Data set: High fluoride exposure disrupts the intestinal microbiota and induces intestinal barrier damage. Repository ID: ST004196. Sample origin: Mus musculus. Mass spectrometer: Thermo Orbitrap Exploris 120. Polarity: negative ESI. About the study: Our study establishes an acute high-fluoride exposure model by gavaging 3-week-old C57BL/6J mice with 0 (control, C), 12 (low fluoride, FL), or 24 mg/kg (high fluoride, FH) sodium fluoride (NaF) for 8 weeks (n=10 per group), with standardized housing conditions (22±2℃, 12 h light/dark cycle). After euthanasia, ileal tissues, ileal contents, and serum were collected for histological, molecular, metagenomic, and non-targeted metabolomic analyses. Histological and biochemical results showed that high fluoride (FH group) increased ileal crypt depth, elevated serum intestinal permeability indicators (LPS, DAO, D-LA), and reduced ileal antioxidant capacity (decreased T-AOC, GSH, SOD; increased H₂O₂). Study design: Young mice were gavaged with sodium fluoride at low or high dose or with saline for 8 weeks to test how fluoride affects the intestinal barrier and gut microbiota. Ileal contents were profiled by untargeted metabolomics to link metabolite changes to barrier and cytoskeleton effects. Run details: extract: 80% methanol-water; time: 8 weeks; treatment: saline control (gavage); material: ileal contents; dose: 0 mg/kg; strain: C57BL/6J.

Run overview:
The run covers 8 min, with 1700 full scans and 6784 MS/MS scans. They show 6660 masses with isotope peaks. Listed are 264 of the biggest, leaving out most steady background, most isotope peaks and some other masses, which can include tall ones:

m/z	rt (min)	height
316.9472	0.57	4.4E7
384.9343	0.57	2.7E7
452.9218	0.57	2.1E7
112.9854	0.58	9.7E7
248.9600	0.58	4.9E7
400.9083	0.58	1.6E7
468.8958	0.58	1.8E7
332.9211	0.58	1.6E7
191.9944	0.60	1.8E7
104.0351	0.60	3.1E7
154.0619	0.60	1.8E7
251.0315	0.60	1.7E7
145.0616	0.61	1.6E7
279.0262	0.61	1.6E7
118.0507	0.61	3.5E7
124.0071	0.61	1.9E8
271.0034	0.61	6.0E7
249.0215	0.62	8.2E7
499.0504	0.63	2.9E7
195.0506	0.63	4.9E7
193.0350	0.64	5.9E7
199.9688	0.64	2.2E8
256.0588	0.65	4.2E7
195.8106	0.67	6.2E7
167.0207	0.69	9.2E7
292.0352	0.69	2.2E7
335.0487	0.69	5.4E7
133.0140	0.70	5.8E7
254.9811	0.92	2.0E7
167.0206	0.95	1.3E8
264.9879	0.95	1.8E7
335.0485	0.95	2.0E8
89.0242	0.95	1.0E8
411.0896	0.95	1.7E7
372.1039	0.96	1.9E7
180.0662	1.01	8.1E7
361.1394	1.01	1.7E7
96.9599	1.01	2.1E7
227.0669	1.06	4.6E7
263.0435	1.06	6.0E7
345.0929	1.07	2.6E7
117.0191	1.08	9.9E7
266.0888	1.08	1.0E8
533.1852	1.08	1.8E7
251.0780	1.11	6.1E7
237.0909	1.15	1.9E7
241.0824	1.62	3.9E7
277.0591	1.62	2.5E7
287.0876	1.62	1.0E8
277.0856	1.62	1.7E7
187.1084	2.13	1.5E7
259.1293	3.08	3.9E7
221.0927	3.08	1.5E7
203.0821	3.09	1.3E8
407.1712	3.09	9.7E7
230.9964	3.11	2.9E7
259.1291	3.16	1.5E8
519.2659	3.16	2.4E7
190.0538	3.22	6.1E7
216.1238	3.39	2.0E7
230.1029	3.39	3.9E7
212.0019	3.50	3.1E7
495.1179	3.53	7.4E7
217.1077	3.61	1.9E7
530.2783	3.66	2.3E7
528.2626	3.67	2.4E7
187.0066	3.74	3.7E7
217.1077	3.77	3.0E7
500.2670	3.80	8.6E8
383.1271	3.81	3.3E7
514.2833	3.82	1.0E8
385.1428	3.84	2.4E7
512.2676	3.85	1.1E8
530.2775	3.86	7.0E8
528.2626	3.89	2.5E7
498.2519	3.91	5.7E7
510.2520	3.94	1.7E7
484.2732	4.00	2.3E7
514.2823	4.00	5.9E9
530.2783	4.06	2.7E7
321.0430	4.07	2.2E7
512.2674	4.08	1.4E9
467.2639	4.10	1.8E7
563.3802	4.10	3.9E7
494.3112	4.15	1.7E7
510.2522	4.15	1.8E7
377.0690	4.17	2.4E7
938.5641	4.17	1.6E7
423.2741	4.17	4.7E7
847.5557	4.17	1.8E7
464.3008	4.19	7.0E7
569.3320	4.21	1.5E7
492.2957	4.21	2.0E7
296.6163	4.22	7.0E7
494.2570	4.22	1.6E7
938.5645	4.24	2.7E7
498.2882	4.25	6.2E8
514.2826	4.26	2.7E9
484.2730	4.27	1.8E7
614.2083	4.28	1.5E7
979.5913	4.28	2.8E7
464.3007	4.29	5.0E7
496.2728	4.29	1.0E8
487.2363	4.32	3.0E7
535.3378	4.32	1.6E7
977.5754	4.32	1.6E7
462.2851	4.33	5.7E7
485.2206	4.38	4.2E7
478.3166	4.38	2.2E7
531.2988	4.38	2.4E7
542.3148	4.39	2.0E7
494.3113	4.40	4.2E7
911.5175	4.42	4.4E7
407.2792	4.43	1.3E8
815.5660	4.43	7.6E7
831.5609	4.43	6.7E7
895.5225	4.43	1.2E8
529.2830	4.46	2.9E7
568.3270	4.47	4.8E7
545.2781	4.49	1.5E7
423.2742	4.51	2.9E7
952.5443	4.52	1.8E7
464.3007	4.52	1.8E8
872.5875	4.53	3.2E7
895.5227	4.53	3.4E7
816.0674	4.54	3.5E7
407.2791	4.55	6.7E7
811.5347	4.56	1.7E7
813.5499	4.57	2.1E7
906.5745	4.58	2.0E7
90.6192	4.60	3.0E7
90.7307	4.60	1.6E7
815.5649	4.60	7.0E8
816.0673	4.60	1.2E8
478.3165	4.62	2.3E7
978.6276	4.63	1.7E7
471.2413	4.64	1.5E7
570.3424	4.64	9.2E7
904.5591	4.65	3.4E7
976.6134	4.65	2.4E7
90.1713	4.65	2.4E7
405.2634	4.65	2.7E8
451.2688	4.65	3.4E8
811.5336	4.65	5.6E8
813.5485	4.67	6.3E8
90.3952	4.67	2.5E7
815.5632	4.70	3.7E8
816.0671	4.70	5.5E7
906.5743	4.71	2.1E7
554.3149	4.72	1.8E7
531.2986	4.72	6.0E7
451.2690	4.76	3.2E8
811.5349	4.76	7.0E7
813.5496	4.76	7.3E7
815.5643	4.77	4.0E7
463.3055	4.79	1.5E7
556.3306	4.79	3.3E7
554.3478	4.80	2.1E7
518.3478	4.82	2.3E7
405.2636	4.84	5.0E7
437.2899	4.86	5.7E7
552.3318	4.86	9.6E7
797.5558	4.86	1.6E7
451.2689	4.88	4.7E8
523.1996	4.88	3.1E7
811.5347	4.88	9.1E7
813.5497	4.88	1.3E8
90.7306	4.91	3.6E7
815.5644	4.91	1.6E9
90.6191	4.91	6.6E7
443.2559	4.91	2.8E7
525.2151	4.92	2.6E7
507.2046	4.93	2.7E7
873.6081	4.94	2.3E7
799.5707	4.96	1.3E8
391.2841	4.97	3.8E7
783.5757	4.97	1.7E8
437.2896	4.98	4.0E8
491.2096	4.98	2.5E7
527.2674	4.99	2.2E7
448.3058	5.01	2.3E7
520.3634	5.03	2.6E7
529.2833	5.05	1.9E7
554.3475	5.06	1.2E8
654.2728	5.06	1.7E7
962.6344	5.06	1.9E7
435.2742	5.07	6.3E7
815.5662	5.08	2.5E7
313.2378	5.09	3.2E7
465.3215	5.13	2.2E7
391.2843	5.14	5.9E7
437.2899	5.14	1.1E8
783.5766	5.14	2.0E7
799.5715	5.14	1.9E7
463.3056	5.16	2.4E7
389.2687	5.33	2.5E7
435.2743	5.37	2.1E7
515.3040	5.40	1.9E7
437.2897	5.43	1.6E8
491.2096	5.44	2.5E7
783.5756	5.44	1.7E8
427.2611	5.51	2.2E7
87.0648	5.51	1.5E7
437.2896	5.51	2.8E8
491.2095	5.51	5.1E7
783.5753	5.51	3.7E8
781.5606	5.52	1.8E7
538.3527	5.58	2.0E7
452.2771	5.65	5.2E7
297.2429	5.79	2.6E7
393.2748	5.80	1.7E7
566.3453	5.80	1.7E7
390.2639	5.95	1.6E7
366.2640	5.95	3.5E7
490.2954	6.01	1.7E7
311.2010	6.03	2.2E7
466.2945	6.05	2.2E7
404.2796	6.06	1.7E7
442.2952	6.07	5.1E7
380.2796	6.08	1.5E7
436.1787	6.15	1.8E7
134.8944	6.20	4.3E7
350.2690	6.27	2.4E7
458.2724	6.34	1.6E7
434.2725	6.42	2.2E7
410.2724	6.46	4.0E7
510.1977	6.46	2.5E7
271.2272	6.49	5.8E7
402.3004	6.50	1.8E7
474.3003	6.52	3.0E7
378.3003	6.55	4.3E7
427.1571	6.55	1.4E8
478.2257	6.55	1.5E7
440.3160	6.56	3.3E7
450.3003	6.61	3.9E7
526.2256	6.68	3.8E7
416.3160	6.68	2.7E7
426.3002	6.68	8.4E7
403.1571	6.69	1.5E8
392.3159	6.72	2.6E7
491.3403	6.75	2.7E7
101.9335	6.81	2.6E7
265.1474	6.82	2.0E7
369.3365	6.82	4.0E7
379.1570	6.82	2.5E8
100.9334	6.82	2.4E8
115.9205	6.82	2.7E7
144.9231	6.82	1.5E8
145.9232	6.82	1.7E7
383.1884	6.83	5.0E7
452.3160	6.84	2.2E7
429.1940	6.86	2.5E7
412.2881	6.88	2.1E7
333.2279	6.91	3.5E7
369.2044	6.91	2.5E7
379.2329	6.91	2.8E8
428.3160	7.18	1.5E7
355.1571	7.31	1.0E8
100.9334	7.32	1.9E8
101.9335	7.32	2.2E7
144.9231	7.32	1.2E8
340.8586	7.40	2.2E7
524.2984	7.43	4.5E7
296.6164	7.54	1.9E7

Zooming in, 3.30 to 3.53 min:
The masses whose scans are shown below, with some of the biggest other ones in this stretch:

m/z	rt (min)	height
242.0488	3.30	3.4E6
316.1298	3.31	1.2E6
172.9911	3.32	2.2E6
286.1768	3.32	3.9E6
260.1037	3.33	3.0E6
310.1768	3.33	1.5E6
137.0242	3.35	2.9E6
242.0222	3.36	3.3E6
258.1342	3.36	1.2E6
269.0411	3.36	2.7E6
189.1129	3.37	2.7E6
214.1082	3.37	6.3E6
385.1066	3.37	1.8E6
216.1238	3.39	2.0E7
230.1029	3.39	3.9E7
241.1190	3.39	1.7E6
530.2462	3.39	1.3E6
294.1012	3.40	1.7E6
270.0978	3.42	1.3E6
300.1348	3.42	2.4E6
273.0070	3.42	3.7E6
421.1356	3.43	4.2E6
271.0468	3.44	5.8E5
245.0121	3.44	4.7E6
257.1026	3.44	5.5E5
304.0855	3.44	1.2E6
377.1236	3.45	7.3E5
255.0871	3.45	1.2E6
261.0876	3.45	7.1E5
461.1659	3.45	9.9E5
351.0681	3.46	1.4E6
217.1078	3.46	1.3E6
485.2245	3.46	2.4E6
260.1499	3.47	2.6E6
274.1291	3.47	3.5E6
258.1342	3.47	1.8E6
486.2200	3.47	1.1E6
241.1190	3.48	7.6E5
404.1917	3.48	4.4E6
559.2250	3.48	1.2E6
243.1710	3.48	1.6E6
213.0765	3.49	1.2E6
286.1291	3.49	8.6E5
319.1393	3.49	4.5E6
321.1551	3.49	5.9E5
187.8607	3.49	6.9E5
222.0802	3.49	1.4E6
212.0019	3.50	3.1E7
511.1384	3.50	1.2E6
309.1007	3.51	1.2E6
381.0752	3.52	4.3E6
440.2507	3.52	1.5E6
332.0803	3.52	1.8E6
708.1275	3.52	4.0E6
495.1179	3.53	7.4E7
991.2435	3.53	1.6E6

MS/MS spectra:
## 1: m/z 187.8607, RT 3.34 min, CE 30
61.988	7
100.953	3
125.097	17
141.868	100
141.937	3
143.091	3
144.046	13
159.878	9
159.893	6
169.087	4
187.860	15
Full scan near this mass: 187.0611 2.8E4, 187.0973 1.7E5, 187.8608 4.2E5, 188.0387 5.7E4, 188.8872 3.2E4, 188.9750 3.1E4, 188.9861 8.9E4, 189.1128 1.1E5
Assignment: Reads as inorganic or metal-containing ion.

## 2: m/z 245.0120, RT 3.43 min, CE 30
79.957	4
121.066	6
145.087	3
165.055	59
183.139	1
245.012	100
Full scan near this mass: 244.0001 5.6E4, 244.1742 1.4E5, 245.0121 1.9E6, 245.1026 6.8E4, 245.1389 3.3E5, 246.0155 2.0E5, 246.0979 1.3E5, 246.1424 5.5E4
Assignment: Ion C9H9O6S-, likely [M-H]- of C9H10O6S; structure open.
Chance of each structure for C9H10O6S [M-H]-: 2-[4-(sulfooxy)phenyl]propanoic acid, CC(C(=O)O)c1ccc(OS(=O)(=O)O)cc1: 0.13; 3-[4-(sulfooxy)phenyl]propanoic acid, O=C(O)CCc1ccc(OS(=O)(=O)O)cc1: 0.12; 3-(3-Hydroxyphenyl)propionic acid sulfate, O=C(O)CCc1cccc(OS(=O)(=O)O)c1: 0.11; something else: 0.64
Fragment ions: m/z 245.012 precursor; m/z 165.055 C9H9O3- (loss of SO3); m/z 121.066 C8H9O- (loss of CO5S)

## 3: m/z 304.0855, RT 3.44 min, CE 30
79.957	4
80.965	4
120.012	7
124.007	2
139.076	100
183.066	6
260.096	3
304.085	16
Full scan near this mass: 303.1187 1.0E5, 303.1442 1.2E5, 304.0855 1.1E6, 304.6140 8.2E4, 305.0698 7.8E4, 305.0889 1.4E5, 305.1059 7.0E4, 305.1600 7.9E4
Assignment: Ion C12H18NO6S-, likely [M-H]- of C12H19NO6S; structure open. Class: Carboxylic acids and derivatives.
Chance of each structure for C12H19NO6S [M-H]-: NC(CSC(C=CCCCC(=O)O)CC(=O)O)C(=O)O (in silico): 0.19; something else: 0.81
Fragment ions: m/z 304.085 precursor; m/z 183.066 C9H11O4- (loss of C3H7NO2S); m/z 139.076 C8H11O2- (loss of C4H7NO4S); m/z 120.012 C3H6NO2S- (loss of C9H12O4); m/z 80.965 HO3S-

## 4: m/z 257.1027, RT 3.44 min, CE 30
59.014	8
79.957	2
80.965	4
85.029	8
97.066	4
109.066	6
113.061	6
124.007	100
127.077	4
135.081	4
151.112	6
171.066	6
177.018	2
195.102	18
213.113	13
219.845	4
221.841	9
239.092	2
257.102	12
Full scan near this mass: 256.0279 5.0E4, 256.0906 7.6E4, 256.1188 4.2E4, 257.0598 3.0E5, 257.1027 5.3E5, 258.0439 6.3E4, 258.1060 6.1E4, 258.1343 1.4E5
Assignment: Ion formula probably C12H17O6-. Some main peaks are unassigned, so the spectrum may be mixed.

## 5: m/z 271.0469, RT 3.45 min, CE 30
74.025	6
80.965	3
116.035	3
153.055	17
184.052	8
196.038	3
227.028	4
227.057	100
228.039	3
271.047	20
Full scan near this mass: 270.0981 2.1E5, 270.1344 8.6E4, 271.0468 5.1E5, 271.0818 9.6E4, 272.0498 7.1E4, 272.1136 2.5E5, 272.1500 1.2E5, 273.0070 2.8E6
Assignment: Ion C12H7N4O4-, likely [M-H]- of C12H8N4O4; structure open.
Fragment ions: m/z 271.047 precursor; m/z 227.057 C11H7N4O2- (loss of CO2); m/z 184.052 C10H6N3O- (loss of C2HNO3)

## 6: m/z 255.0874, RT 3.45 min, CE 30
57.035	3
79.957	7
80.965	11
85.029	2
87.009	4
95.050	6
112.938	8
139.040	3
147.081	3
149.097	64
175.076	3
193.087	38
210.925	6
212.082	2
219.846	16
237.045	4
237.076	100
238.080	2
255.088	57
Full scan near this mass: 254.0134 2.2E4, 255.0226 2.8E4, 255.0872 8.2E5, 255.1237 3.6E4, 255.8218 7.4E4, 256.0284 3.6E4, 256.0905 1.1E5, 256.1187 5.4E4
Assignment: Ion formula C12H15O6-; adduct and structure open.
Fragment ions: m/z 255.088 precursor; m/z 237.076 C12H13O5- (loss of H2O); m/z 193.087 C11H13O3- (loss of CH2O3); m/z 149.097 C10H13O- (loss of C2H2O5); m/z 95.050 C6H7O- (loss of C6H8O5); m/z 87.009 C3H3O3- (loss of C9H12O3)

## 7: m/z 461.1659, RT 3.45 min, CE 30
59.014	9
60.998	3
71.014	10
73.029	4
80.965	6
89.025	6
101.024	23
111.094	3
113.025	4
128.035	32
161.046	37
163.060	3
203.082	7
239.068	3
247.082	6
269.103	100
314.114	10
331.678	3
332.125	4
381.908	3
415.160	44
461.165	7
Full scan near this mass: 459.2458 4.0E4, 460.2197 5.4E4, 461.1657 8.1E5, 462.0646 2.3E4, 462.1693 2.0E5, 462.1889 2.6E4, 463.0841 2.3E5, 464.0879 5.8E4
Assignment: Tentative: hydrangeifolin I (C19H28O10, [M+HCOO]-), CC1OC(OCC2OC(OCc3ccccc3)C(O)C(O)C2O)C(O)C(O)C1O, or a close isomer. Class: Organic oxygen compounds / Organooxygen compounds.
Fragment ions: m/z 461.165 precursor; m/z 415.160 C19H27O10- (loss of CH2O2); m/z 269.103 C13H17O6- (loss of C7H12O6); m/z 247.082 C10H15O7-; m/z 161.046 C6H9O5-; m/z 113.025 C5H5O3-; m/z 101.024 C4H5O3-; m/z 89.025 C3H5O3-; m/z 73.029 C3H5O2-; m/z 71.014 C3H3O2-; m/z 59.014 C2H3O2-

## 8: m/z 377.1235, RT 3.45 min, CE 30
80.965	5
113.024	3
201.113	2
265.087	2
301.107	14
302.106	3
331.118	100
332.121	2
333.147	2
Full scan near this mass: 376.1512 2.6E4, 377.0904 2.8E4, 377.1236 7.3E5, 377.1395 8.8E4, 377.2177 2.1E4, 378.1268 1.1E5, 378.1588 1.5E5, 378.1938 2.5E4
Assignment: Ion formula C19H21O8-; adduct and structure open.
Fragment ions: m/z 331.118 C18H19O6- (loss of CH2O2); m/z 301.107 C17H17O5- (loss of C2H4O3)

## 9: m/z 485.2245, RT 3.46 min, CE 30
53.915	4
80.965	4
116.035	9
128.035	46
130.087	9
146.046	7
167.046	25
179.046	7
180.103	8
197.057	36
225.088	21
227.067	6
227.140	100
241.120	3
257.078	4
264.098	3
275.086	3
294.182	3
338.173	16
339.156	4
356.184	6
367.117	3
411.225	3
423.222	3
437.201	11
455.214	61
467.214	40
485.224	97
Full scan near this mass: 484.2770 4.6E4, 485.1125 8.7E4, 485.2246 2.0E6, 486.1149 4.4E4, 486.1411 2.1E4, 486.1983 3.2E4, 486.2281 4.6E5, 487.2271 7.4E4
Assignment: Ion C21H33N4O9-, likely [M-H]- of C21H34N4O9; structure open.
Fragment ions: m/z 485.224 precursor; m/z 467.214 C21H31N4O8- (loss of H2O); m/z 455.214 C20H31N4O8- (loss of CH2O); m/z 338.173 C18H26O6-•; m/z 227.140 C11H19N2O3-; m/z 227.067 C9H11N2O5-; m/z 225.088 C10H13N2O4-; m/z 197.057 C8H9N2O4-; m/z 180.103 C10H14NO2-; m/z 179.046 C8H7N2O3-; m/z 167.046 C7H7N2O3-; m/z 146.046 C5H8NO4-; m/z 130.087 C6H12NO2-; m/z 128.035 C5H6NO3-; m/z 116.035 C4H6NO3-

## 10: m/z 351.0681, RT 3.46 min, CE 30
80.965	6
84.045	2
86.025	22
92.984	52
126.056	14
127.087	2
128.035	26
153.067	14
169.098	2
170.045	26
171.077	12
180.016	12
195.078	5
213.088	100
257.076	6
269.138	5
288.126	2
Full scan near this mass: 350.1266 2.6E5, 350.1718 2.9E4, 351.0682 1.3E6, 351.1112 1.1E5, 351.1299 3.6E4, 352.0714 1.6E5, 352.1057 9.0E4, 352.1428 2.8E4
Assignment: Ion C12H19N2O6S2-, likely [M-H]- of C12H20N2O6S2; structure open. Class: Carboxylic acids and derivatives.
Fragment ions: m/z 257.076 C10H13N2O6- (loss of C2H6S2); m/z 213.088 C9H13N2O4- (loss of C3H6O2S2); m/z 195.078 C9H11N2O3- (loss of C3H8O3S2); m/z 180.016 C5H10NO2S2- (loss of C7H9NO4); m/z 171.077 C7H11N2O3- (loss of C5H8O3S2); m/z 170.045 C7H8NO4- (loss of C5H11NO2S2); m/z 153.067 C7H9N2O2- (loss of C5H10O4S2); m/z 128.035 C5H6NO3-; m/z 126.056 C6H8NO2-; m/z 86.025 C3H4NO2-; m/z 80.965 HO3S-

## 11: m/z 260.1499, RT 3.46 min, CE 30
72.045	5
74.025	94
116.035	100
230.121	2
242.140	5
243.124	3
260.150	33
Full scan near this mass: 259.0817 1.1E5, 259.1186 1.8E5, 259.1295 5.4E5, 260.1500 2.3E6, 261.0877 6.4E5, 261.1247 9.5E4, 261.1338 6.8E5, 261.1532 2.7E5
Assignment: Ion C12H22NO5-, likely [M-H]- of C12H23NO5; structure open. Class: Carboxylic acids and derivatives.
Fragment ions: m/z 260.150 precursor; m/z 116.035 C4H6NO3- (loss of C8H16O2); m/z 74.025 C2H4NO2- (loss of C10H18O3); m/z 72.045 C3H6NO- (loss of C9H16O4)

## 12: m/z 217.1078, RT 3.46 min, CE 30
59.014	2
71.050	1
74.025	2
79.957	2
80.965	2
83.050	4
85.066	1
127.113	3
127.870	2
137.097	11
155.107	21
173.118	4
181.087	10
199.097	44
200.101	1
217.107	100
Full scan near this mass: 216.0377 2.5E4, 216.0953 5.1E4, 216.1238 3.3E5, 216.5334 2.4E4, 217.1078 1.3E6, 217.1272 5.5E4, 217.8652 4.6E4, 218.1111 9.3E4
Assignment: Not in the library, but it fragments like 4-Oxododecanedioic acid (O=C(O)CCCCCCCC(=O)CCC(=O)O) offset by -26.0157 = -C2H2. 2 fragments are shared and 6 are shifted. Ion C10H17O5-, neutral C10H18O5. Treat the relationship as a lead only.
Fragment ions: m/z 217.107 precursor; m/z 199.097 C10H15O4- (loss of H2O); m/z 181.087 C10H13O3- (loss of 2 H2O); m/z 173.118 C9H17O3- (loss of CO2); m/z 155.107 C9H15O2- (loss of CH2O3); m/z 137.097 C9H13O- (loss of CH4O4); m/z 83.050 C5H7O- (loss of C5H10O4); m/z 71.050 C4H7O- (loss of C6H10O4); m/z 59.014 C2H3O2- (loss of C8H14O3)

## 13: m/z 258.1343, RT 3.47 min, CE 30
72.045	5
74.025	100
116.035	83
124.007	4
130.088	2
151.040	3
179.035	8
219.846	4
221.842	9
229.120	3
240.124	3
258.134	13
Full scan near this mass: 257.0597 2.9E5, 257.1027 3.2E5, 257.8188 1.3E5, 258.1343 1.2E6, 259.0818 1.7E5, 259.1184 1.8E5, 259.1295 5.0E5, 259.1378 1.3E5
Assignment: Ion C12H20NO5-, likely [M-H]- of C12H21NO5; structure open. Class: Carboxylic acids and derivatives.
Fragment ions: m/z 258.134 precursor; m/z 116.035 C4H6NO3- (loss of C8H14O2); m/z 74.025 C2H4NO2- (loss of C10H16O3); m/z 72.045 C3H6NO- (loss of C9H14O4)

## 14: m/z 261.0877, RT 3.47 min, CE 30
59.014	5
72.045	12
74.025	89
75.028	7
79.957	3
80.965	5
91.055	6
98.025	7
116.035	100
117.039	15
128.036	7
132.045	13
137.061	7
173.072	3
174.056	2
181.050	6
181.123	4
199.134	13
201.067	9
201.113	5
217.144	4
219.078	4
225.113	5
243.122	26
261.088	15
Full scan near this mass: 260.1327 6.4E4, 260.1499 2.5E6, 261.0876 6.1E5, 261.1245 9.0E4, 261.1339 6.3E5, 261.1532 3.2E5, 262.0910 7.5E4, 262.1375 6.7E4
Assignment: Ion C13H13N2O4-, likely [M-H]- of C13H14N2O4; structure open.
Chance of each structure for C13H14N2O4 [M-H]-: 2-acetamido-3-(5-hydroxy-1H-indol-3-yl)propanoic acid, CC(=O)NC(Cc1c[nH]c2ccc(O)cc12)C(=O)O: 0.23; 2-acetamido-3-(2-oxo-1,3-dihydroindol-3-yl)propanoic acid, CC(=O)NC(CC1C(=O)Nc2ccccc21)C(=O)O: 0.16; CC(=O)NC(Cc1c[nH]c2cc(O)ccc12)C(=O)O: 0.09; something else: 0.52
Fragment ions: m/z 261.088 precursor; m/z 201.067 C11H9N2O2- (loss of C2H4O2); m/z 181.050 C9H9O4- (loss of C4H4N2); m/z 137.061 C8H9O2- (loss of C5H4N2O2); m/z 132.045 C8H6NO- (loss of C5H7NO3); m/z 128.036 C5H6NO3- (loss of C8H7NO); m/z 116.035 C4H6NO3- (loss of C9H7NO); m/z 98.025 C4H4NO2- (loss of C9H9NO2); m/z 91.055 C7H7- (loss of C6H6N2O4); m/z 74.025 C2H4NO2- (loss of C11H9NO2); m/z 72.045 C3H6NO- (loss of C10H7NO3); m/z 59.014 C2H3O2-

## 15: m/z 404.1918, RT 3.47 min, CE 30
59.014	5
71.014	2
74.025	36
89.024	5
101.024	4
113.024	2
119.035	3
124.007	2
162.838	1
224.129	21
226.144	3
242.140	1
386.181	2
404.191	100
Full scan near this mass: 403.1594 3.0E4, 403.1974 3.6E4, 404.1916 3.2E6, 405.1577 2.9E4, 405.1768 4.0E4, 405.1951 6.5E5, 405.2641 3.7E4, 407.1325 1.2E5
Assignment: Ion C18H30NO9-, likely [M-H]- of C18H31NO9; structure open.
Fragment ions: m/z 404.191 precursor; m/z 386.181 C18H28NO8- (loss of H2O); m/z 226.144 C12H20NO3- (loss of C6H10O6); m/z 224.129 C12H18NO3- (loss of C6H12O6); m/z 119.035 C4H7O4-; m/z 113.024 C5H5O3-; m/z 101.024 C4H5O3-; m/z 89.024 C3H5O3-; m/z 74.025 C2H4NO2-; m/z 71.014 C3H3O2-; m/z 59.014 C2H3O2-

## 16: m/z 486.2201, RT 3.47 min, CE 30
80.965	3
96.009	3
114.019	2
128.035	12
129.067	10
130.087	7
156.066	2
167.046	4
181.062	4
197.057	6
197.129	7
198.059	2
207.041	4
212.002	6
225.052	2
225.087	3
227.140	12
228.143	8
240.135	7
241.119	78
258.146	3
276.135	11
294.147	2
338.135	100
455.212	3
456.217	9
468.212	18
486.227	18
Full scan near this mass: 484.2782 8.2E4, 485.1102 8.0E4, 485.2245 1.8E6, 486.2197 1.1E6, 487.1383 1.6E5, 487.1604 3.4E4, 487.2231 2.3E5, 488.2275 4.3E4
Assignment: Ion C20H32N5O9-, likely [M-H]- of C20H33N5O9; structure open.
Fragment ions: m/z 338.135 C15H20N3O6- (loss of C5H12N2O3); m/z 276.135 C14H18N3O3-; m/z 241.119 C11H17N2O4-; m/z 240.135 C11H18N3O3-; m/z 227.140 C11H19N2O3-; m/z 207.041 C9H7N2O4-; m/z 197.129 C10H17N2O2-; m/z 197.057 C8H9N2O4-; m/z 181.062 C8H9N2O3-; m/z 167.046 C7H7N2O3-; m/z 130.087 C6H12NO2-; m/z 129.067 C5H9N2O2-; m/z 128.035 C5H6NO3-

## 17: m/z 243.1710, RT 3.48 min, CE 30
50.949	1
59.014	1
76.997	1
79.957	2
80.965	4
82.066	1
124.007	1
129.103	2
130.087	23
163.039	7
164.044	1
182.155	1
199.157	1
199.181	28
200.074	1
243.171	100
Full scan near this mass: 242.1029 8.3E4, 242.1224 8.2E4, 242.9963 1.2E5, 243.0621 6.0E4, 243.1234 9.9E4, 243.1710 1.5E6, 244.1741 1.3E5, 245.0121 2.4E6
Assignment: Ion C12H23N2O3-, likely [M-H]- of C12H24N2O3; structure open. Class: Carboxylic acids and derivatives.
Chance of each structure for C12H24N2O3 [M-H]-: H-Leu-Ile-OH, CCC(C)C(NC(=O)C(N)CC(C)C)C(=O)O: 0.07; H-Ile-Leu-OH, CCC(C)C(N)C(=O)NC(CC(C)C)C(=O)O: 0.04; Leucylleucine, CC(C)CC(N)C(=O)NC(CC(C)C)C(=O)O: 0.03; something else: 0.86
Fragment ions: m/z 243.171 precursor; m/z 199.181 C11H23N2O- (loss of CO2); m/z 130.087 C6H12NO2- (loss of C6H11NO); m/z 129.103 C6H13N2O- (loss of C6H10O2); m/z 82.066 C5H8N- (loss of C7H15NO3)

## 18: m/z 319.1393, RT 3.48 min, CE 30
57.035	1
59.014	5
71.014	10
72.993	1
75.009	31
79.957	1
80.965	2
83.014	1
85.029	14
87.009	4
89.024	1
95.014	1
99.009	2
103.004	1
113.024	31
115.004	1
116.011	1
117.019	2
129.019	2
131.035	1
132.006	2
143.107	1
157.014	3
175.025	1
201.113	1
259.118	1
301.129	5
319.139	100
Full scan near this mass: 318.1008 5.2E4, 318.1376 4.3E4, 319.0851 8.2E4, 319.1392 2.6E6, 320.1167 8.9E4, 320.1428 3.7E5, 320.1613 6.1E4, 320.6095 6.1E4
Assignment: Ion C14H23O8-, likely [M-H]- of C14H24O8; structure open.
Fragment ions: m/z 319.139 precursor; m/z 301.129 C14H21O7- (loss of H2O); m/z 175.025 C6H7O6- (loss of C8H16O2); m/z 157.014 C6H5O5- (loss of C8H18O3); m/z 143.107 C8H15O2- (loss of C6H8O6); m/z 129.019 C5H5O4- (loss of C9H18O4); m/z 117.019 C4H5O4-; m/z 113.024 C5H5O3-; m/z 99.009 C4H3O3-; m/z 95.014 C5H3O2-; m/z 89.024 C3H5O3-; m/z 87.009 C3H3O3-; m/z 85.029 C4H5O2-; m/z 75.009 C2H3O3-; m/z 71.014 C3H3O2-; m/z 59.014 C2H3O2-; m/z 57.035 C3H5O-

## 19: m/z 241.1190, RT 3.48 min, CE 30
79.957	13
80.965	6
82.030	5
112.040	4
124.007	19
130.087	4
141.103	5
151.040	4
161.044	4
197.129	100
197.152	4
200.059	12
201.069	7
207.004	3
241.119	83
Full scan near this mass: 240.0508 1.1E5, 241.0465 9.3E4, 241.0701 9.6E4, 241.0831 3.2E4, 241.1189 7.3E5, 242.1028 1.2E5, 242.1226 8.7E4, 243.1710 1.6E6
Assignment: Appears at about the same time as scan 16, which has this ion among its fragments, so it may be a piece broken off in the ion source. From this scan alone: Ion C11H17N2O4-, likely [M-H]- of C11H18N2O4; structure open. Class: Carboxylic acids and derivatives.
Chance of each structure for C11H18N2O4 [M-H]-: Pyroglutamylleucine, CC(C)CC(NC(=O)C1CCC(=O)N1)C(=O)O: 0.21; PyroglutamylIsoleucine, CCC(C)C(NC(=O)C1CCC(=O)N1)C(=O)O: 0.04; something else: 0.75
Fragment ions: m/z 241.119 precursor; m/z 197.129 C10H17N2O2- (loss of CO2); m/z 141.103 C7H13N2O- (loss of C4H4O3); m/z 82.030 C4H4NO- (loss of C7H13NO3)

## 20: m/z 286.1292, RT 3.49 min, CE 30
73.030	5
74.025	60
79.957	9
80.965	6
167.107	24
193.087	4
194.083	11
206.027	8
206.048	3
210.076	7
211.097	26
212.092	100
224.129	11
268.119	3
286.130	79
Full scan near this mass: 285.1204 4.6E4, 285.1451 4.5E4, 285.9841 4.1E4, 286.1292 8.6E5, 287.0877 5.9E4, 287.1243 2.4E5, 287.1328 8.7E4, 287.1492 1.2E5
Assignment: Ion formula C13H20NO6-; adduct and structure open. Class: Carboxylic acids and derivatives.
Fragment ions: m/z 286.130 precursor; m/z 224.129 C12H18NO3- (loss of CH2O3); m/z 212.092 C10H14NO4- (loss of C3H6O2); m/z 211.097 C11H15O4- (loss of C2H5NO2); m/z 210.076 C10H12NO4- (loss of C3H8O2); m/z 194.083 C10H12NO3- (loss of C3H8O3); m/z 193.087 C11H13O3- (loss of C2H7NO3); m/z 167.107 C10H15O2- (loss of C3H5NO4); m/z 74.025 C2H4NO2-; m/z 73.030 C3H5O2-

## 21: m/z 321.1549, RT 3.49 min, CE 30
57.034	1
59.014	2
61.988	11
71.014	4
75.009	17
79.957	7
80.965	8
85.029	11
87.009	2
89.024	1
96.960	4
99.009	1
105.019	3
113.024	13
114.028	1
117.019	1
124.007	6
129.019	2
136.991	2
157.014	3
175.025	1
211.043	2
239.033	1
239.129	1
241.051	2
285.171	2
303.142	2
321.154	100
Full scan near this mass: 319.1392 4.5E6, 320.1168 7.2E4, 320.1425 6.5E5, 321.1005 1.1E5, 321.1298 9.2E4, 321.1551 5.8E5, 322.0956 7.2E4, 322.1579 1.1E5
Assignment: Ion formula C14H25O8-; adduct and structure open.
Fragment ions: m/z 321.154 precursor; m/z 239.129 C13H19O4-; m/z 175.025 C6H7O6- (loss of C8H18O2); m/z 157.014 C6H5O5-; m/z 129.019 C5H5O4- (loss of C9H20O4); m/z 117.019 C4H5O4-; m/z 113.024 C5H5O3-; m/z 105.019 C3H5O4-; m/z 99.009 C4H3O3-; m/z 89.024 C3H5O3-; m/z 87.009 C3H3O3-; m/z 85.029 C4H5O2-; m/z 75.009 C2H3O3-; m/z 71.014 C3H3O2-; m/z 59.014 C2H3O2-; m/z 57.034 C3H5O-

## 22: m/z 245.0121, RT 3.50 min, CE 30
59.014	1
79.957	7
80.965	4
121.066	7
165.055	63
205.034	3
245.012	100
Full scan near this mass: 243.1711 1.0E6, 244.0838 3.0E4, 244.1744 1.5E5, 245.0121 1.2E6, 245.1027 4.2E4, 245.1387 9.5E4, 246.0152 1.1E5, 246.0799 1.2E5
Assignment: Ion C9H9O6S-, likely [M-H]- of C9H10O6S; structure open.
Chance of each structure for C9H10O6S [M-H]-: 2-[4-(sulfooxy)phenyl]propanoic acid, CC(C(=O)O)c1ccc(OS(=O)(=O)O)cc1: 0.13; 3-[4-(sulfooxy)phenyl]propanoic acid, O=C(O)CCc1ccc(OS(=O)(=O)O)cc1: 0.12; 3-(3-Hydroxyphenyl)propionic acid sulfate, O=C(O)CCc1cccc(OS(=O)(=O)O)c1: 0.11; something else: 0.64
Fragment ions: m/z 245.012 precursor; m/z 165.055 C9H9O3- (loss of SO3); m/z 121.066 C8H9O- (loss of CO5S); m/z 80.965 HO3S- (loss of C9H8O3)

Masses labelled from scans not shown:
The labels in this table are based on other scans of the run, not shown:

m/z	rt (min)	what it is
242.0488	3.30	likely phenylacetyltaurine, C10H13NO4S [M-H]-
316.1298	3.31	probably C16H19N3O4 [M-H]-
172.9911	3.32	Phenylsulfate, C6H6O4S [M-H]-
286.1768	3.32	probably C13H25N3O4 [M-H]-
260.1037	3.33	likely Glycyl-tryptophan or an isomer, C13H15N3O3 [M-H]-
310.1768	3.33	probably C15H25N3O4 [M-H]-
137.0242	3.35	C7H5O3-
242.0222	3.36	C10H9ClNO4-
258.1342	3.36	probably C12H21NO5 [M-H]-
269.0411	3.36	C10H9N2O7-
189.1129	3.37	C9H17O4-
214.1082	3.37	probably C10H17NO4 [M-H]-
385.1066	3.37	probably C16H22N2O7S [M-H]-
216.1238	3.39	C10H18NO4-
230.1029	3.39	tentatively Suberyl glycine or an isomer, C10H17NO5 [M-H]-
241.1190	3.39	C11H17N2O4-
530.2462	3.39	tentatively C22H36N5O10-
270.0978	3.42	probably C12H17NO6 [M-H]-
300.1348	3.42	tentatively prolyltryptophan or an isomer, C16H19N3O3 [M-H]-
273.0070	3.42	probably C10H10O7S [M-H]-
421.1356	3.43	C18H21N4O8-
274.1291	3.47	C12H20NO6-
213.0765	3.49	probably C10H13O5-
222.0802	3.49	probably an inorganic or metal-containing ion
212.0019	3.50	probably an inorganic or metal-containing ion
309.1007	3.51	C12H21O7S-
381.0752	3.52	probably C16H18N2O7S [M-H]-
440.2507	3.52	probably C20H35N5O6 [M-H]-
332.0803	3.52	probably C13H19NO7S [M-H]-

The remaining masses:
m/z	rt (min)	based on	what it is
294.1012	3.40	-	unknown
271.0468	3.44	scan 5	probably C12H8N4O4 [M-H]-
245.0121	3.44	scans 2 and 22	probably C9H10O6S [M-H]-
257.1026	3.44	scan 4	tentatively C12H17O6- (the spectrum may be mixed)
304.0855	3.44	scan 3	probably C12H19NO6S [M-H]-
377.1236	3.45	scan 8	C19H21O8-
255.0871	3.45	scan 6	C12H15O6-
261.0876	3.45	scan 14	probably C13H14N2O4 [M-H]-
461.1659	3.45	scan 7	tentatively hydrangeifolin I or an isomer, C19H28O10 [M+HCOO]-
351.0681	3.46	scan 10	probably C12H20N2O6S2 [M-H]-
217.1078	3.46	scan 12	C10H17O5-
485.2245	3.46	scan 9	probably C21H34N4O9 [M-H]-
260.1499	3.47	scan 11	probably C12H23NO5 [M-H]-
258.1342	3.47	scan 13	probably C12H21NO5 [M-H]-
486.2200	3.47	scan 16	probably C20H33N5O9 [M-H]-
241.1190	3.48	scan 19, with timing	C11H17N2O4-, probably an in-source fragment of the molecule that gives 486.2200 (C20H33N5O9)
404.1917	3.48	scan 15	probably C18H31NO9 [M-H]-
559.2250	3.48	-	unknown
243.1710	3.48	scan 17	probably C12H24N2O3 [M-H]-
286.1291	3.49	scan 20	C13H20NO6-
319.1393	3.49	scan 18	probably C14H24O8 [M-H]-
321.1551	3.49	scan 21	C14H25O8-
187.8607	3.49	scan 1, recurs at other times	probably an inorganic or metal-containing ion (perhaps background, or a peak's tail)
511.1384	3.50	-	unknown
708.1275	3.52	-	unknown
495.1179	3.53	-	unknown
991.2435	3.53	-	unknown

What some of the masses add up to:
- At 3.47 min, 2 masses probably come from one molecule, C20H33N5O9: 486.2200 [M-H]- and 241.1190 fragment.